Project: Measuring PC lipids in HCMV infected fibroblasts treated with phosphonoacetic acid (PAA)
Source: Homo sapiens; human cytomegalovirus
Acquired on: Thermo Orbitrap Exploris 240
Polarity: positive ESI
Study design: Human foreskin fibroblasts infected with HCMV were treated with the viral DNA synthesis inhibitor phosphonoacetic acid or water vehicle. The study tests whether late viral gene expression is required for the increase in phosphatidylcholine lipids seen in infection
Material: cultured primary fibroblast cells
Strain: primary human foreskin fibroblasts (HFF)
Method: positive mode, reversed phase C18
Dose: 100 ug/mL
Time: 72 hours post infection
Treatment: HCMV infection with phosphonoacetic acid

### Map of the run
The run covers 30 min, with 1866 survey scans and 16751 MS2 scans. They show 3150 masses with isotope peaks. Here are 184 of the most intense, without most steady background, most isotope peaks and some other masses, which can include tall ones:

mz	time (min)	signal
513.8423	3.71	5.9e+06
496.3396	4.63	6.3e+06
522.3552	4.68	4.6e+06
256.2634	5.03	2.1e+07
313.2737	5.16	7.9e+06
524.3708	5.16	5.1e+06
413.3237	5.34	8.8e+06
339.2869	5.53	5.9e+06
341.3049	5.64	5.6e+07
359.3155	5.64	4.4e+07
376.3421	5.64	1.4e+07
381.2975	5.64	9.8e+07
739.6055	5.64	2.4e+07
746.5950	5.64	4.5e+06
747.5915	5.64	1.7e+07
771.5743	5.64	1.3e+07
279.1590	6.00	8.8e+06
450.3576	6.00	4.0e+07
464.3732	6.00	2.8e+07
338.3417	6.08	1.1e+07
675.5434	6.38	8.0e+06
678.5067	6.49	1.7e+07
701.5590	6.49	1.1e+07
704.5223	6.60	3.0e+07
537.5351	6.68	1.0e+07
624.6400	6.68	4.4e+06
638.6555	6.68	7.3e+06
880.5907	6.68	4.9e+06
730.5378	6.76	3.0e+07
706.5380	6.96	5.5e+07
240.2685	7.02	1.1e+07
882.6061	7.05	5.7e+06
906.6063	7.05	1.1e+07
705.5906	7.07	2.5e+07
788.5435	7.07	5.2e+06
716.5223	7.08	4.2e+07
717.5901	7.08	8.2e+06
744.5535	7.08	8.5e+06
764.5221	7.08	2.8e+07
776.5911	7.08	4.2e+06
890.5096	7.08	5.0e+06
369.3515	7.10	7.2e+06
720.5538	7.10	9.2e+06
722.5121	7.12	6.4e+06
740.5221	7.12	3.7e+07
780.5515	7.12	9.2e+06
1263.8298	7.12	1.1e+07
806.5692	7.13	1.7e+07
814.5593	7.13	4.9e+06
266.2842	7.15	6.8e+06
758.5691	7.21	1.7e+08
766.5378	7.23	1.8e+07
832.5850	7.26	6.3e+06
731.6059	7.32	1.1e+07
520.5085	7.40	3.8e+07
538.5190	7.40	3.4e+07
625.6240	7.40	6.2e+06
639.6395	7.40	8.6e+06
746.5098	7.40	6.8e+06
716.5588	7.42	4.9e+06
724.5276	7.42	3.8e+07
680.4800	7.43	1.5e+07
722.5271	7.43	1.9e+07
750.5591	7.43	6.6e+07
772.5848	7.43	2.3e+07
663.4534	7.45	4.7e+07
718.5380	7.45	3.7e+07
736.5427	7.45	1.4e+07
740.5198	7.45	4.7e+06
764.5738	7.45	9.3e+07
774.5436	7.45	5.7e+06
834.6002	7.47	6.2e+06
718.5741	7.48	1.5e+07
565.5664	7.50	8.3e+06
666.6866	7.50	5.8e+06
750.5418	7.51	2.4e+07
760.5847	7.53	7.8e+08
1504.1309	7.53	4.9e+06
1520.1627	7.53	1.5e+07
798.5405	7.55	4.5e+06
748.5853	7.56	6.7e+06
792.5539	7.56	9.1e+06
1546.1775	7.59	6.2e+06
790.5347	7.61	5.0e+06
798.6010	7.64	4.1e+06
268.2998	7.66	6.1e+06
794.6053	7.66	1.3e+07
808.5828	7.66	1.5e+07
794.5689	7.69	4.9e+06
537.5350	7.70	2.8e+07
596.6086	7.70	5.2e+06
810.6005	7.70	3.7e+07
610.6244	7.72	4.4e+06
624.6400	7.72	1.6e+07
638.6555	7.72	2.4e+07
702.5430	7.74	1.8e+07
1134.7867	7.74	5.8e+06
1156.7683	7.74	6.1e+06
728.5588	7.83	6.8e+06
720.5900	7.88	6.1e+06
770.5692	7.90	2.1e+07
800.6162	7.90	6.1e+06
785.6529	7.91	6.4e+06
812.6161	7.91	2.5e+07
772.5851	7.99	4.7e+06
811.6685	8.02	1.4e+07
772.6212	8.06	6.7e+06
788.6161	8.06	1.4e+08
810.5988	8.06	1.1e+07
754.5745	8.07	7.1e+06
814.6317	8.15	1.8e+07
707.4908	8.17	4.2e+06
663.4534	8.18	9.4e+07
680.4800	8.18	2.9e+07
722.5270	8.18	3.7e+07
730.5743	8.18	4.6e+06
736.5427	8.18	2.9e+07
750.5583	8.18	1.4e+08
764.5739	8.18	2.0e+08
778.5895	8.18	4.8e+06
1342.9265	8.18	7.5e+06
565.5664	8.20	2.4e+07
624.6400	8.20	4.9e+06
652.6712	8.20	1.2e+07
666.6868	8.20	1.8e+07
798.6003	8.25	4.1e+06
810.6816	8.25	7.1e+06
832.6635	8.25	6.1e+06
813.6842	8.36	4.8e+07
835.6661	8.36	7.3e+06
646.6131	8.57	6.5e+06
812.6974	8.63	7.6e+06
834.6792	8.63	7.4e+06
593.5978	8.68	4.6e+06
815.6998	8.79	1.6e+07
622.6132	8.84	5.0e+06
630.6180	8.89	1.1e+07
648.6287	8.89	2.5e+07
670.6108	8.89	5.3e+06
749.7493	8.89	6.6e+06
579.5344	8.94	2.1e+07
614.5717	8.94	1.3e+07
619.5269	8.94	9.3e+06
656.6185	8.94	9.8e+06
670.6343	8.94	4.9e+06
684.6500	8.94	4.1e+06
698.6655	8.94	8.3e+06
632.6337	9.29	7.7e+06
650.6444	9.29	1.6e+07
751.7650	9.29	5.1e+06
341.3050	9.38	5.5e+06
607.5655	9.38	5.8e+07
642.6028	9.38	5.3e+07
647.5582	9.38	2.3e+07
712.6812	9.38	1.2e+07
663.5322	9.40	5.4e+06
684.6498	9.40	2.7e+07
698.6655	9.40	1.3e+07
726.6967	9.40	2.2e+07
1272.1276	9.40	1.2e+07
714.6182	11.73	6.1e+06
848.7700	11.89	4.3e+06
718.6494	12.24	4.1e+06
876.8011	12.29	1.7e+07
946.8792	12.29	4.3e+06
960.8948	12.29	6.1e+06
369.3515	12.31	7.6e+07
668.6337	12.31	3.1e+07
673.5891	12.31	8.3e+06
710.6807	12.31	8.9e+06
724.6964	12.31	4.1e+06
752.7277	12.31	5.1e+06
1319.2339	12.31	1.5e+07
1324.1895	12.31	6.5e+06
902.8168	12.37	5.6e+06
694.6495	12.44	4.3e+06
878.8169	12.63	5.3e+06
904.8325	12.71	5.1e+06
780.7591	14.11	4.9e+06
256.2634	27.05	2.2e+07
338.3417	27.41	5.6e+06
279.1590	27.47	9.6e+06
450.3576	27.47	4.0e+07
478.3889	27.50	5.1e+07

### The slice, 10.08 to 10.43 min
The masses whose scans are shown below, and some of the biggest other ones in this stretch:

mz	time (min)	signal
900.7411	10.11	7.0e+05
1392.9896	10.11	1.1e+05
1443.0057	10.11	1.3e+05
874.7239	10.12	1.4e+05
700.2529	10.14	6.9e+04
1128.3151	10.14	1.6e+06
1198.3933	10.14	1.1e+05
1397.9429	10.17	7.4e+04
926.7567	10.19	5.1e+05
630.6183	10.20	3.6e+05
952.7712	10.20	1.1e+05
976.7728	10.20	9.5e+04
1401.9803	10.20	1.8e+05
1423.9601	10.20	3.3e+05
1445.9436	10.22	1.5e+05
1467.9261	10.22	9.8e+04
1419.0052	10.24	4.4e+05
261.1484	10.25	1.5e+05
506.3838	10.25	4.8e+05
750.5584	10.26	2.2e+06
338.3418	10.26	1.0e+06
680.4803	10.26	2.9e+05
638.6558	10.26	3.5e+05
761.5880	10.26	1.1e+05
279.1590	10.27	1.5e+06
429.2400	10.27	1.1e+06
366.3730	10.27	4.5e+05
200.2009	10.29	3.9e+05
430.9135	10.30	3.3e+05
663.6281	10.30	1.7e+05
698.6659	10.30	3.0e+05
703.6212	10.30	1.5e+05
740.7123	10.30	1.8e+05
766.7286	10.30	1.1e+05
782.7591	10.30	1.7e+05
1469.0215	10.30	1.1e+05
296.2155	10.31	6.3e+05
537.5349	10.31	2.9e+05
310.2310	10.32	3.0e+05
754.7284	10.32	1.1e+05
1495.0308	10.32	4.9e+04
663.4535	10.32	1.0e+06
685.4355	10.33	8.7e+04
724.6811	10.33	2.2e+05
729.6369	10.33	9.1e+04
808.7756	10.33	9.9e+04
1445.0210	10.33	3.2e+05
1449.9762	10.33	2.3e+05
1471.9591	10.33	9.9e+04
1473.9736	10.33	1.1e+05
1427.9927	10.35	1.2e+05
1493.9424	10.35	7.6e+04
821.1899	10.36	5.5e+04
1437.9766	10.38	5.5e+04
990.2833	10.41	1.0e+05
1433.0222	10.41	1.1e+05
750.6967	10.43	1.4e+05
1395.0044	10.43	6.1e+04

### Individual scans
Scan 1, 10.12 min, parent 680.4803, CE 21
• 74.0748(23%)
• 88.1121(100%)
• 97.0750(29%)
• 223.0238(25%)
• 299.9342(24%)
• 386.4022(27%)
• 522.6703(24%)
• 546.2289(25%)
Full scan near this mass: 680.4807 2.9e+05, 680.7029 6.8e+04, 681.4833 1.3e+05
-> Composition C42H67NO4P+; not identified further. This ion alone may not settle the call.

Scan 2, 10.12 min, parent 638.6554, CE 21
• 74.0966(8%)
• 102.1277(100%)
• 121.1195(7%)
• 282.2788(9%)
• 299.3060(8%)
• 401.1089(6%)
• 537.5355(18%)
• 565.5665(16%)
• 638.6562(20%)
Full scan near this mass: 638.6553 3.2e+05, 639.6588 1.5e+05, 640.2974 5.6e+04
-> Formula candidates: C40H84N3O2+, score 0.64. Under C40H84N3O2+: assigned product ions: 565.5665 C36H73N2O2+, 537.5355 C34H69N2O2+, 299.3060 C18H39N2O+, 282.2788 C18H36NO+, 102.1277 C6H16N+, 74.0966 C4H12N+.

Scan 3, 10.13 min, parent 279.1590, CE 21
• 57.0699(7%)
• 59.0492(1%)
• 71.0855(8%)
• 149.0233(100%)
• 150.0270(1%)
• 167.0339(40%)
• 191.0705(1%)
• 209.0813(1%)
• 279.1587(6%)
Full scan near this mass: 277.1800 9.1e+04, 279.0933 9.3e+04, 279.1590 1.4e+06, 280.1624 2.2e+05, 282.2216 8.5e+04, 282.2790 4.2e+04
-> [M+H]+ of C16H22O4; best candidate, uncertain: MEHP, CCCCC(CC)COC(=O)c1ccccc1C(=O)O. (p = 0.67). Class: Benzene and substituted derivatives.
Assigned peaks:
- m/z 57.0699 C4H9+
- m/z 71.0855 C5H11+
- m/z 149.0233 C8H5O3+ (loss of C8H18O)
- m/z 167.0339 C8H7O4+ (loss of C8H16)
- m/z 279.1587 C16H23O4+ precursor
Structure candidates for C16H22O4 [M+H]+, most likely first:
- MEHP, CCCCC(CC)COC(=O)c1ccccc1C(=O)O (67%)
- Octyl hydrogen phthalate, CCCCCCCCOC(=O)c1ccccc1C(=O)O (4%)
- none of these (29%)

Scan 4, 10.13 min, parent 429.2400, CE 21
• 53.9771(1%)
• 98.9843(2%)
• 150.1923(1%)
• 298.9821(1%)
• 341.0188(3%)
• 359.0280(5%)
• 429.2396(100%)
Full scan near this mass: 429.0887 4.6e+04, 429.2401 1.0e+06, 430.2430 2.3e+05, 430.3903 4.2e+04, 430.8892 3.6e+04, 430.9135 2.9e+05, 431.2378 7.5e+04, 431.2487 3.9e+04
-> Reads as siloxane background ion. A better scan would help confirm this. (p = 0.93)

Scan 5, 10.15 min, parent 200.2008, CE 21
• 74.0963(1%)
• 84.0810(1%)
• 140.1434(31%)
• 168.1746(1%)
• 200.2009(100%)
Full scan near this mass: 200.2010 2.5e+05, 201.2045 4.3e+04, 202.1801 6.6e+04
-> Likely formula C12H25NO ([M+H]+, ion C12H26NO+). (p = 0.76).
Assigned peaks:
- m/z 140.1434 C9H18N+ (loss of C3H8O)
- m/z 200.2009 C12H26NO+ precursor

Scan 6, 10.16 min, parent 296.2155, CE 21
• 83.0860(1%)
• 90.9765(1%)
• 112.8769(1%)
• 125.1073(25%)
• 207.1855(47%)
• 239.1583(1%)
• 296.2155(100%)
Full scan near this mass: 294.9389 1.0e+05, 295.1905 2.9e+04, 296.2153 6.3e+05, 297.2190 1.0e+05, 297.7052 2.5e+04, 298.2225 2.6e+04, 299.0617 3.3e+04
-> Formula candidates: C16H30N3S+, score 0.81. The first would be C16H29N3S as [M+H]+. Under C16H30N3S+: assigned ions: 207.1855 C13H23N2+, 125.1073 C7H13N2+.

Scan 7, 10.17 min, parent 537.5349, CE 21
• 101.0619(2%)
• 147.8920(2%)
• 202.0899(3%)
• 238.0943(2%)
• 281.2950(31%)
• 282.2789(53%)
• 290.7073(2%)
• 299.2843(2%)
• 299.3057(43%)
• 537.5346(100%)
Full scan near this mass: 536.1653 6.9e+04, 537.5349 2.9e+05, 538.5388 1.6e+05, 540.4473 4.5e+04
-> Likely N-[2-(hexadecanoylamino)ethyl]hexadecanamide, CCCCCCCCCCCCCCCC(=O)NCCNC(=O)CCCCCCCCCCCCCCC or a close isomer (C34H68N2O2, [M+H]+). (p = 0.72). Class: Fatty Acyls.
Assigned peaks:
- m/z 281.2950 C18H37N2+
- m/z 282.2789 C18H36NO+
- m/z 299.3057 C18H39N2O+
- m/z 537.5346 C34H69N2O2+ precursor

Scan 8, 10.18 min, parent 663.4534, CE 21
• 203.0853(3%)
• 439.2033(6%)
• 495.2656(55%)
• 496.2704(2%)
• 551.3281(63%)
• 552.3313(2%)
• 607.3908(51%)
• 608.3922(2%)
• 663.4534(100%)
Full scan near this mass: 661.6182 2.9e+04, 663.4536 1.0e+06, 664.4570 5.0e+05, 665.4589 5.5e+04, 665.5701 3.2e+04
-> Likely Tris(2,4-di-tert-butylphenyl)phosphate, CC(C)(C)c1ccc(OP(=O)(Oc2ccc(C(C)(C)C)cc2C(C)(C)C)Oc2ccc(C(C)(C)C)cc2C(C)(C)C)c(C(C)(C)C)c1 (C42H63O4P, [M+H]+). (p = 0.81). Class: Organic phosphoric acids and derivatives.
Assigned peaks:
- m/z 203.0853 C16H11+
- m/z 439.2033 C26H32O4P+
- m/z 495.2656 C30H40O4P+ (loss of C12H24)
- m/z 551.3281 C34H48O4P+ (loss of C8H16)
- m/z 607.3908 C38H56O4P+ (loss of C4H8)
- m/z 663.4534 C42H64O4P+ precursor
Structure candidates for C42H63O4P [M+H]+, most likely first:
- Tris(2,4-di-tert-butylphenyl)phosphate, CC(C)(C)c1ccc(OP(=O)(Oc2ccc(C(C)(C)C)cc2C(C)(C)C)Oc2ccc(C(C)(C)C)cc2C(C)(C)C)c(C(C)(C)C)c1 (81%)
- none of these (19%)

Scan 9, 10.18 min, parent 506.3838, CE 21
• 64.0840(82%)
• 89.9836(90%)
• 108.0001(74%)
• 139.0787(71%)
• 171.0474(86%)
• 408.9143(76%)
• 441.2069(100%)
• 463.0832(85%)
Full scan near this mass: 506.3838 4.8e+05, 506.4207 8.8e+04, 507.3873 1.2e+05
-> Ion formula probably C30H52NO5+. A better scan would help confirm this. Much of the strong signal is not assigned to this ion.

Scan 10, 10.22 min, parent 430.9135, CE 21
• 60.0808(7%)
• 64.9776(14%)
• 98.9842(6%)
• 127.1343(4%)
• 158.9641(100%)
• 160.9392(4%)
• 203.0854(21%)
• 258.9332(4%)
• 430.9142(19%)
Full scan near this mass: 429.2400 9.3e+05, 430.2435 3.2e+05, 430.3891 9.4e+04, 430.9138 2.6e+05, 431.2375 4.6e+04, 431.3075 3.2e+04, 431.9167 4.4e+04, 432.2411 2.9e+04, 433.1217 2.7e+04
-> Reads as salt cluster ion. A better scan would help confirm this. (p = 0.78) The spectrum may be mixed.

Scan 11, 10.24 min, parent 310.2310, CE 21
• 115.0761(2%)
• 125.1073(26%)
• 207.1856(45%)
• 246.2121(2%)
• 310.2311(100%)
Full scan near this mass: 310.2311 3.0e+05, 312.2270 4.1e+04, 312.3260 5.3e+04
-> Ion formula probably C17H32N3S+. (p = 0.78).
Assigned peaks:
- m/z 125.1073 C7H13N2+ (loss of C10H19NS)
- m/z 207.1856 C13H23N2+ (loss of C4H9NS)
- m/z 310.2311 C17H32N3S+ precursor
Structure candidates for C17H31N3S [M+H]+, most likely first:
- N,N'-dicyclohexylthiomorpholine-4-carboximidamide, C1CCC(N=C(NC2CCCCC2)N2CCSCC2)CC1 (14%)
- none of these (86%)

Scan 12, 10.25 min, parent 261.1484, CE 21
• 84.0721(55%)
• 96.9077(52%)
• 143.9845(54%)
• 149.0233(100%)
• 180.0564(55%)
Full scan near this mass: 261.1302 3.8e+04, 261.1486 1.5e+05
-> Ion formula probably C16H21O3+.

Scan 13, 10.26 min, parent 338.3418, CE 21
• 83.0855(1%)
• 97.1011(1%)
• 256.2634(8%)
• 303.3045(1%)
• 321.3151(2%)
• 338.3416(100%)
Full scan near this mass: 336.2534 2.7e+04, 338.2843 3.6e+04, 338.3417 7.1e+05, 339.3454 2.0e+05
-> Likely formula C22H43NO ([M+H]+, ion C22H44NO+). (p = 0.75).
Assigned peaks:
- m/z 83.0855 C6H11+
- m/z 97.1011 C7H13+
- m/z 256.2634 C16H34NO+ (loss of C6H10)
- m/z 303.3045 C22H39+ (loss of H2O + NH3)
- m/z 321.3151 C22H41O+ (loss of NH3)
- m/z 338.3416 C22H44NO+ precursor
Structure candidates for C22H43NO [M+H]+, most likely first:
- N-cyclohexylhexadecanamide, CCCCCCCCCCCCCCCC(=O)NC1CCCCC1 (11%)
- none of these (89%)

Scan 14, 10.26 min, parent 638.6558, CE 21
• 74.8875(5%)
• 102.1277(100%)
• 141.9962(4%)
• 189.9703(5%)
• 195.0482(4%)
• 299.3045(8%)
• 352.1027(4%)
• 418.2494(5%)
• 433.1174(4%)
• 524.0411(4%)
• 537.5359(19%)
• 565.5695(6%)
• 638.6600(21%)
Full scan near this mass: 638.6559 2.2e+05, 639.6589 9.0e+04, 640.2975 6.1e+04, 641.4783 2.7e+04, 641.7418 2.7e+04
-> Formula candidates: C40H84N3O2+, score 0.13.

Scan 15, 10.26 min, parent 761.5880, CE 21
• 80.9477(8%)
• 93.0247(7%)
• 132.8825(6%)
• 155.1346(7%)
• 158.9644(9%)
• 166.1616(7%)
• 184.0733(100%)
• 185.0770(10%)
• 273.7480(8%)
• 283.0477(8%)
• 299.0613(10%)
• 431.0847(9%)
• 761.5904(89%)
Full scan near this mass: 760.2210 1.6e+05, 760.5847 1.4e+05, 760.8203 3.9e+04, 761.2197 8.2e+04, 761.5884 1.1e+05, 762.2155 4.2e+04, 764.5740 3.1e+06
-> [M+H]+ of PC 34:1, C42H82NO8P. What was isolated is the M+1 isotope of that ion. (p = 0.90) The spectrum may be mixed.

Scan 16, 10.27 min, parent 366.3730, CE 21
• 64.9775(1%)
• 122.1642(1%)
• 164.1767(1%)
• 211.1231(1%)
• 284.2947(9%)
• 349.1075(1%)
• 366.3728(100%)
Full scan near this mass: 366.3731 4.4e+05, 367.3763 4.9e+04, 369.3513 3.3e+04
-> Ion formula probably C24H48NO+. (p = 0.68).
Assigned peaks:
- m/z 284.2947 C18H38NO+ (loss of C6H10)
- m/z 366.3728 C24H48NO+ precursor
Structure candidates for C24H47NO [M+H]+, most likely first:
- N-cyclohexyloctadecanamide, CCCCCCCCCCCCCCCCCC(=O)NC1CCCCC1 (12%)
- none of these (88%)

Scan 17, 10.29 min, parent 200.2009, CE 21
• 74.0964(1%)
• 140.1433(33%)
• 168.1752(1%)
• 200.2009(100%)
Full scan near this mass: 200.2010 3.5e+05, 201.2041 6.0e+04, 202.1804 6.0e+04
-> Likely formula C12H25NO ([M+H]+, ion C12H26NO+). (p = 0.76).
Assigned peaks:
- m/z 140.1433 C9H18N+ (loss of C3H8O)
- m/z 200.2009 C12H26NO+ precursor

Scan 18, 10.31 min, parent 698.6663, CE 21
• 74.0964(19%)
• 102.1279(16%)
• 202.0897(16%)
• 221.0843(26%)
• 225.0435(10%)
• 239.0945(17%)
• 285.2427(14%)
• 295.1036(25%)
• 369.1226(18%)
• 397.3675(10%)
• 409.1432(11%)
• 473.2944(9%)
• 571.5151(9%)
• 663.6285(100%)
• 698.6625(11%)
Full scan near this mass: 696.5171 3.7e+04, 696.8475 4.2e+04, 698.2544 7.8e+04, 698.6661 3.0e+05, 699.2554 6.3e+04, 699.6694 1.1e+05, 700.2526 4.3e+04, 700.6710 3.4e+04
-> Ion formula probably C43H88NO5+.
Assigned peaks:
- m/z 285.2427 C17H33O3+
- m/z 397.3675 C25H49O3+
- m/z 663.6285 C43H83O4+ (loss of H2O + NH3)
- m/z 698.6625 C43H88NO5+ precursor

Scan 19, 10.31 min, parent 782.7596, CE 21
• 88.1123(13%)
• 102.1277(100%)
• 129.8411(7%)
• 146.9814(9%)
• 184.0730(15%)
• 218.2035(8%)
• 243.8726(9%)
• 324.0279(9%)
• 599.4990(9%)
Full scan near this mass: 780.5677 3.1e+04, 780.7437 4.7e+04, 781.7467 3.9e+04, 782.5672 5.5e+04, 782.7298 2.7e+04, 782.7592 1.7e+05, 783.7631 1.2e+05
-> No confident match or formula.

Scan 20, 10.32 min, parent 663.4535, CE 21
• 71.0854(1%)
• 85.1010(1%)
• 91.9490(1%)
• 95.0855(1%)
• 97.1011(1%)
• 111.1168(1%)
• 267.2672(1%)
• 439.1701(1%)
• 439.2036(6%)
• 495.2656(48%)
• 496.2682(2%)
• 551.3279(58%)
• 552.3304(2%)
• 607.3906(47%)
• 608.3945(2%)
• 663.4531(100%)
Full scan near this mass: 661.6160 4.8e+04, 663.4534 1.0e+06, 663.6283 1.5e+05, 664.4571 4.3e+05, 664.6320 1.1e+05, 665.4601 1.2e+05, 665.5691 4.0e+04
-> Likely Tris(2,4-di-tert-butylphenyl)phosphate, CC(C)(C)c1ccc(OP(=O)(Oc2ccc(C(C)(C)C)cc2C(C)(C)C)Oc2ccc(C(C)(C)C)cc2C(C)(C)C)c(C(C)(C)C)c1 (C42H63O4P, [M+H]+). (p = 0.81). Class: Organic phosphoric acids and derivatives.
Assigned peaks:
- m/z 439.2036 C26H32O4P+
- m/z 495.2656 C30H40O4P+ (loss of C12H24)
- m/z 551.3279 C34H48O4P+ (loss of C8H16)
- m/z 607.3906 C38H56O4P+ (loss of C4H8)
- m/z 663.4531 C42H64O4P+ precursor
Structure candidates for C42H63O4P [M+H]+, most likely first:
- Tris(2,4-di-tert-butylphenyl)phosphate, CC(C)(C)c1ccc(OP(=O)(Oc2ccc(C(C)(C)C)cc2C(C)(C)C)Oc2ccc(C(C)(C)C)cc2C(C)(C)C)c(C(C)(C)C)c1 (81%)
- none of these (19%)

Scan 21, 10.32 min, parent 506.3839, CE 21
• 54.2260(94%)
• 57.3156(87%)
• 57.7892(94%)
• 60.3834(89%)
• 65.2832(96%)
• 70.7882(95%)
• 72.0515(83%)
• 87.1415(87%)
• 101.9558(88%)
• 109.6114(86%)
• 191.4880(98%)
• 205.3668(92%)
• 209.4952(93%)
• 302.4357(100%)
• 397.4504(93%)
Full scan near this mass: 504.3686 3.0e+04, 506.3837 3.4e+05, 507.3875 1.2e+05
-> Ion formula probably C30H52NO5+. Much of the strong signal is not assigned to this ion.

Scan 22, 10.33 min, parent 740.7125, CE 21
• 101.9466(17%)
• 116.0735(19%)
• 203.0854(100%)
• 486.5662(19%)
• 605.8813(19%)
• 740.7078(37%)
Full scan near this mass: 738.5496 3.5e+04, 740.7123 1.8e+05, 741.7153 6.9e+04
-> Formula candidates: C46H94NO5+, score 0.26.

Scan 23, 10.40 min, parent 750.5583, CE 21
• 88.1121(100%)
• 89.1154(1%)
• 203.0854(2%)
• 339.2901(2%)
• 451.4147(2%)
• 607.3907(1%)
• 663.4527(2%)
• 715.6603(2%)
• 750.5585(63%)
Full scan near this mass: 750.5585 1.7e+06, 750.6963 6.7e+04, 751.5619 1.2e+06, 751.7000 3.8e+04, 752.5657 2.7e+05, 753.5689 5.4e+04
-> Formula candidates: C47H77NO4P+, score 0.29.

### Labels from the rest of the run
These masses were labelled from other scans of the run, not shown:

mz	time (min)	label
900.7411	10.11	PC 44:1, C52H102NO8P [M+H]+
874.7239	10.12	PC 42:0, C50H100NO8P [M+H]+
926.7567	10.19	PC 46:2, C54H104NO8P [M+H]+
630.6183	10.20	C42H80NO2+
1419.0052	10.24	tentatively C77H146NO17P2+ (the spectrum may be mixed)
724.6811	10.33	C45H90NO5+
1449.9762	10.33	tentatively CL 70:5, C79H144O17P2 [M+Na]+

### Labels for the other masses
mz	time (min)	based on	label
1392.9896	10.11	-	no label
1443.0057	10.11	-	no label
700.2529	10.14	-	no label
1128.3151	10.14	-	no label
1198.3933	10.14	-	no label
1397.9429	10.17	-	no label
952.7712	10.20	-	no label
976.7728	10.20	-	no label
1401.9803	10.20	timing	probably [M+H]+ of the molecule that gives 1419.0052 (tentatively C77H142O17P2)
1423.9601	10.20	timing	probably [M+Na]+ of the molecule that gives 1419.0052 (tentatively C77H142O17P2)
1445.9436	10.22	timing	probably [M+2Na-H]+ of the molecule that gives 1419.0052 (tentatively C77H142O17P2)
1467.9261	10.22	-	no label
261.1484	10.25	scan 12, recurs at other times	tentatively C16H21O3+ (perhaps background, or a peak's tail)
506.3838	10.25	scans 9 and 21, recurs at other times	tentatively C30H52NO5+ (the spectrum may be mixed) (perhaps background, or a peak's tail)
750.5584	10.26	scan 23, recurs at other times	no label (perhaps background, or a peak's tail)
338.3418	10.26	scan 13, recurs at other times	probably C22H43NO [M+H]+ (perhaps background, or a peak's tail)
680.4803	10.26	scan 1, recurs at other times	probably C42H67NO4P+ (perhaps background, or a peak's tail)
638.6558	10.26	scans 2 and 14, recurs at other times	no label (perhaps background, or a peak's tail)
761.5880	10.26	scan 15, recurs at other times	perhaps an isotope peak of C42H83NO8P+ (perhaps background, or a peak's tail)
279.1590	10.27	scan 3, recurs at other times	tentatively MEHP, C16H22O4 [M+H]+, usually a lab contaminant (perhaps background, or a peak's tail)
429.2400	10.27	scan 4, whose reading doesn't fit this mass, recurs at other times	no label (perhaps background, or a peak's tail)
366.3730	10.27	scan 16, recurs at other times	tentatively C24H48NO+ (perhaps background, or a peak's tail)
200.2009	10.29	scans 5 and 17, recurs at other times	probably C12H25NO [M+H]+ (perhaps background, or a peak's tail)
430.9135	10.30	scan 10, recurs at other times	probably a salt cluster ion (perhaps background, or a peak's tail)
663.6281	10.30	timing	probably [M+H-H2O]+ of the molecule that gives 698.6659 (tentatively C43H84O5)
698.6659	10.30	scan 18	tentatively C43H88NO5+, which with 703.6212 and 663.6281 fits [M+NH4]+ of C43H84O5
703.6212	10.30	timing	probably [M+Na]+ of the molecule that gives 698.6659 (tentatively C43H84O5)
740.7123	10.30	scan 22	no label
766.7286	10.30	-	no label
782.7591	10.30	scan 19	no label
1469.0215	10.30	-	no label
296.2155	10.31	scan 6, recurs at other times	no label (perhaps background, or a peak's tail)
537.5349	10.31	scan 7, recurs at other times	likely N-[2-(hexadecanoylamino)ethyl]hexadecanamide or an isomer, C34H68N2O2 [M+H]+, usually a lab contaminant (perhaps background, or a peak's tail)
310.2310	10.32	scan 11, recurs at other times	tentatively C17H32N3S+ (perhaps background, or a peak's tail)
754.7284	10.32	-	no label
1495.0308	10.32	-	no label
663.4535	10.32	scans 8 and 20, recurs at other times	likely Tris(2,4-di-tert-butylphenyl)phosphate, C42H63O4P [M+H]+, usually a lab contaminant (perhaps background, or a peak's tail)
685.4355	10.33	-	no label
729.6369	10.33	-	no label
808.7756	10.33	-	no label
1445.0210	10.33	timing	probably [M+NH4]+ of the molecule that gives 1449.9762 (tentatively CL 70:5)
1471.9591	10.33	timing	probably [M+2Na-H]+ of the molecule that gives 1449.9762 (tentatively CL 70:5)
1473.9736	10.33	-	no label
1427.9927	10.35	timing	probably [M+H]+ of the molecule that gives 1449.9762 (tentatively CL 70:5)
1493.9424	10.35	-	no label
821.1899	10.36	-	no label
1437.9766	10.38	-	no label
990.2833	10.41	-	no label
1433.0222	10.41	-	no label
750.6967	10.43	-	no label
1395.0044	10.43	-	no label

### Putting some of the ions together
- At 10.24 min, 4 masses probably come from one molecule, C77H142O17P2: 1419.0052 [M+NH4]+, 1401.9803 [M+H]+, 1423.9601 [M+Na]+ and 1445.9436 [M+2Na-H]+.
- At 10.30 min, 3 masses probably come from one molecule, C43H84O5: 698.6659 [M+NH4]+, 703.6212 [M+Na]+ and 663.6281 [M+H-H2O]+.
- At 10.33 min, 4 masses probably come from one molecule, tentatively CL 70:5 (C79H144O17P2): 1449.9762 [M+Na]+, 1427.9927 [M+H]+, 1445.0210 [M+NH4]+ and 1471.9591 [M+2Na-H]+.